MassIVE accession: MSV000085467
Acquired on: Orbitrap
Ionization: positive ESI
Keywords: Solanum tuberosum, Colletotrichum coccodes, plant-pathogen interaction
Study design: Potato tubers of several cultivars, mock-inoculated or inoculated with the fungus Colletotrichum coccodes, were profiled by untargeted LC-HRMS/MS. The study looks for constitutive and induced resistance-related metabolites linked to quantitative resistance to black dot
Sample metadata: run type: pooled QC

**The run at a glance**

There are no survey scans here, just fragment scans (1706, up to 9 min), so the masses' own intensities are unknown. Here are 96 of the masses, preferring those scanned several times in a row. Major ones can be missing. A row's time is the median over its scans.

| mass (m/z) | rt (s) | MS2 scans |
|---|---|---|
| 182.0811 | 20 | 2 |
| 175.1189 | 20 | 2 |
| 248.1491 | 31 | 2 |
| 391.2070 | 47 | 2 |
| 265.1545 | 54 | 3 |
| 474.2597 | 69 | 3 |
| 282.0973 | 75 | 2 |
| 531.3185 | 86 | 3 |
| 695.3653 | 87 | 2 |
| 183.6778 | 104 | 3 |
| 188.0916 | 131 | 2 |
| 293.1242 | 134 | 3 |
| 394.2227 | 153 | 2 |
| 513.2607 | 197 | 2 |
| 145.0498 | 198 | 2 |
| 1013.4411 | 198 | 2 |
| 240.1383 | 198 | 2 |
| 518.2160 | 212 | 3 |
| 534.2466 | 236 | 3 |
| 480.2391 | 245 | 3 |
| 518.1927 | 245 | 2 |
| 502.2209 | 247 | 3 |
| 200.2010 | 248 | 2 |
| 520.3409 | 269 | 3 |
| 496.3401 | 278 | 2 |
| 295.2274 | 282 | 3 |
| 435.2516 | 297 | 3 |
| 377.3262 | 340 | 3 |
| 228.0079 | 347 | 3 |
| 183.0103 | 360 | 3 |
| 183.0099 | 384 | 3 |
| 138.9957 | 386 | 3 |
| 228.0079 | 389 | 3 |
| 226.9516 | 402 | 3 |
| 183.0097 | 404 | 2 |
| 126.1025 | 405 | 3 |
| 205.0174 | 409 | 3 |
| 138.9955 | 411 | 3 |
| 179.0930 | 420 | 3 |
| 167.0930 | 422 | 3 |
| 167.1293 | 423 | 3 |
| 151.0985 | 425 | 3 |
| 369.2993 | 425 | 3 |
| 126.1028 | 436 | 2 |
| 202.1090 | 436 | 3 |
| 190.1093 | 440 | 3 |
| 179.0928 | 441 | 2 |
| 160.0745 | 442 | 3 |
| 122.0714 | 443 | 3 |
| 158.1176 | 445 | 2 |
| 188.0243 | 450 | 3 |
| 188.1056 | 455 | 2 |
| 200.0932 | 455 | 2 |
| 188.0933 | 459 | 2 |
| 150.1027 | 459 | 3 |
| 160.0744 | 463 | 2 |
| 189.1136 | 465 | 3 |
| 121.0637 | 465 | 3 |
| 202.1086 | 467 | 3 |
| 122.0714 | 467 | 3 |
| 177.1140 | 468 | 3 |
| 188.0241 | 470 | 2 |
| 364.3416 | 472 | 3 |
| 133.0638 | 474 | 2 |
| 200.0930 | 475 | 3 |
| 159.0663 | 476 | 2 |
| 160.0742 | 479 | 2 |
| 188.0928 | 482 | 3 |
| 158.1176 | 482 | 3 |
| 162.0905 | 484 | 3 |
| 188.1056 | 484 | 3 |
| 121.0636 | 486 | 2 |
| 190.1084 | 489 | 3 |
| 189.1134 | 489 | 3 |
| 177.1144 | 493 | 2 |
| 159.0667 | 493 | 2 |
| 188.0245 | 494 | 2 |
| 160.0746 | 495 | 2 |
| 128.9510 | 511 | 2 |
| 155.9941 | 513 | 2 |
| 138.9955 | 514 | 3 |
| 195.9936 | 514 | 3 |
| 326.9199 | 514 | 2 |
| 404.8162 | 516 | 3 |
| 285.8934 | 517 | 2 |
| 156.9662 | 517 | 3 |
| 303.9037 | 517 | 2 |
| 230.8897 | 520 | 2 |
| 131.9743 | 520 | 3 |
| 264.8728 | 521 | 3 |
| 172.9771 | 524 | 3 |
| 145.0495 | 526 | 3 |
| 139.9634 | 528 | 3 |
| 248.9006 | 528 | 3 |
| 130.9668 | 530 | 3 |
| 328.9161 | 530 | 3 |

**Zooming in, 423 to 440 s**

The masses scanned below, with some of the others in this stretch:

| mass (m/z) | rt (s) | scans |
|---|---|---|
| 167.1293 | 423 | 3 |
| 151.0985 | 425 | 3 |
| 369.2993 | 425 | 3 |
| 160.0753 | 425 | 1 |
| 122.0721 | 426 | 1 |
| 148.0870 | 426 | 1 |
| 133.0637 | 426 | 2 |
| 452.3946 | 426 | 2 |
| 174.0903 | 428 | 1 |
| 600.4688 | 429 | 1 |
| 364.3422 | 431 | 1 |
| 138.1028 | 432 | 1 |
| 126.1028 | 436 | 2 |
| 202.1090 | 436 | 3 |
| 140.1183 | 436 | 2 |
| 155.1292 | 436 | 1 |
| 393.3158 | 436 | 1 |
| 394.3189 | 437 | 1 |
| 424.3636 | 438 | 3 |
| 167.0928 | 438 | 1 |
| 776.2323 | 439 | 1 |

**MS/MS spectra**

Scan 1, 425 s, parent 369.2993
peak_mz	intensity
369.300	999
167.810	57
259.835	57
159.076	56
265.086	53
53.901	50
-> Tentative composition C22H41O4+. A better scan would help confirm this.

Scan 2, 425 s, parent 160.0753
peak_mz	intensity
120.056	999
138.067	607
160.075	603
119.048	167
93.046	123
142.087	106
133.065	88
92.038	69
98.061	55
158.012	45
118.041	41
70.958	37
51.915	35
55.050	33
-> Tentative composition C10H10NO+. This spectrum alone may not be enough to confirm it.
Annotated peaks: 119.048: C8H7O+ (C2H3N lost); 120.056: C8H8O+•; 133.065: C9H9O+ (HCN lost); 160.075: precursor

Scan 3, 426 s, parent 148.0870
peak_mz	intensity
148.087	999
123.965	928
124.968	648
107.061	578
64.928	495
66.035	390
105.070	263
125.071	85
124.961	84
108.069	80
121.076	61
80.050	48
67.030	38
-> The ion is C8H10N3+.

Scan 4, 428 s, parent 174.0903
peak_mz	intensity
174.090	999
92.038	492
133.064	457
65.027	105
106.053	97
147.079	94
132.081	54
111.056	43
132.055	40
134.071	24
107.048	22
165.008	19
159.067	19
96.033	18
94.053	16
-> Neutral losses: HCN to 147.079, C2H2O to 132.081. Low-mass fragments fit 132.081 C9H10N+, 132.055 C7H6N3+.

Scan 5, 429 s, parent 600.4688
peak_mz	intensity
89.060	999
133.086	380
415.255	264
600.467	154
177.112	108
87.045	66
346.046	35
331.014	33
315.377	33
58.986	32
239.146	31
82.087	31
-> [M+NH4]+ of C30H62O10; probably Polidocanol, CCCCCCCCCCCCOCCOCCOCCOCCOCCOCCOCCOCCOCCO or a near isomer. Class: Organooxygen compounds.
Annotated peaks: 87.045: C4H7O2+; 89.060: C4H9O2+; 133.086: C6H13O3+; 177.112: C8H17O4+; 415.255: C18H39O10+ (C12H27N lost); 600.467: precursor

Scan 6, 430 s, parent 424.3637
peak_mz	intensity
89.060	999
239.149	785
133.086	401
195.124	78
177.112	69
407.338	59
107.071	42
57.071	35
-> [M+NH4]+ of C22H46O6; probably Laureth-5, CCCCCCCCCCCCOCCOCCOCCOCCOCCO or a near isomer.
Annotated peaks: 107.071: C4H11O3+; 195.124: C8H19O5+; 239.149: C10H23O6+ (C12H27N lost); 407.338: C22H47O6+ (NH3 lost)
Structure candidates for C22H46O6 [M+NH4]+, most likely first: Laureth-5, CCCCCCCCCCCCOCCOCCOCCOCCOCCO 0.49; CCCCCCCCCCC(C)OCCOCCOCCOCCOCCO 0.17; CCCCCCCCCC(CC)OCCOCCOCCOCCOCCO 0.09; CCCCCCCC(CCCC)OCCOCCOCCOCCOCCO 0.04; something else 0.21

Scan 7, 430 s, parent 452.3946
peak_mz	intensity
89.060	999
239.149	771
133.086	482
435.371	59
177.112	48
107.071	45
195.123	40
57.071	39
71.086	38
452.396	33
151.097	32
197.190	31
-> [M+NH4]+ of C24H50O6; probably CCCCCCCCCCCCCCOCCOCCOCCOCCOCCO or a near isomer. Class: Organooxygen compounds.
Annotated peaks: 107.071: C4H11O3+; 195.123: C8H19O5+; 239.149: C10H23O6+; 435.371: C24H51O6+ (NH3 lost); 452.396: precursor

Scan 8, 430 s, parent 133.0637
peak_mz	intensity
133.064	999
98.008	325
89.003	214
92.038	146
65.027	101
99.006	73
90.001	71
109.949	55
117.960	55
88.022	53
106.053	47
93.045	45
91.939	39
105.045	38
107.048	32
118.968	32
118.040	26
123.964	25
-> Neutral losses: HCN to 106.053. Low-mass fragments fit 105.045 C6H5N2+.

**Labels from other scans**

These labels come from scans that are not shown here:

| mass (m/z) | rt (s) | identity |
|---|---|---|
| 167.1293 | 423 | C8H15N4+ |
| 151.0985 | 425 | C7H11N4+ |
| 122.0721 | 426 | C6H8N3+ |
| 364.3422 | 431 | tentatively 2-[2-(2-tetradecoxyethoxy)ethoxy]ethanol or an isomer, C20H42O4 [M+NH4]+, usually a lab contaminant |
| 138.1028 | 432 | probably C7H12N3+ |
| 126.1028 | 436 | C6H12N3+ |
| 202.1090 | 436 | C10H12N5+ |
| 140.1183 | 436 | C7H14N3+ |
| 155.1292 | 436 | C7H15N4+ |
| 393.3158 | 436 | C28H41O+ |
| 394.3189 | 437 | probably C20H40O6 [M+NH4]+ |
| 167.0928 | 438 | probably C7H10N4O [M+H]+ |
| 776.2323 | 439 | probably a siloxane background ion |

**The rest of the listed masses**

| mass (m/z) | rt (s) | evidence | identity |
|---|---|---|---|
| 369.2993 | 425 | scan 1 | tentatively C22H41O4+ |
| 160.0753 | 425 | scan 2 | tentatively C10H10NO+ |
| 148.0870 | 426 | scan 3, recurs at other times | probably C8H10N3+ (perhaps background, or a peak's tail) |
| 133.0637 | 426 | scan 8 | not assigned |
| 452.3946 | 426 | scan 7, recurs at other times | likely CCCCCCCCCCCCCCOCCOCCOCCOCCOCCO or an isomer, C24H50O6 [M+NH4]+, usually a lab contaminant (perhaps background, or a peak's tail) |
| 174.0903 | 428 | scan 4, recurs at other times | not assigned (perhaps background, or a peak's tail) |
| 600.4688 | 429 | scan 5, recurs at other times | likely Polidocanol or an isomer, C30H62O10 [M+NH4]+, usually a lab contaminant (perhaps background, or a peak's tail) |
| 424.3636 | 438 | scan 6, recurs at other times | likely Laureth-5 or an isomer, C22H46O6 [M+NH4]+, usually a lab contaminant (perhaps background, or a peak's tail) |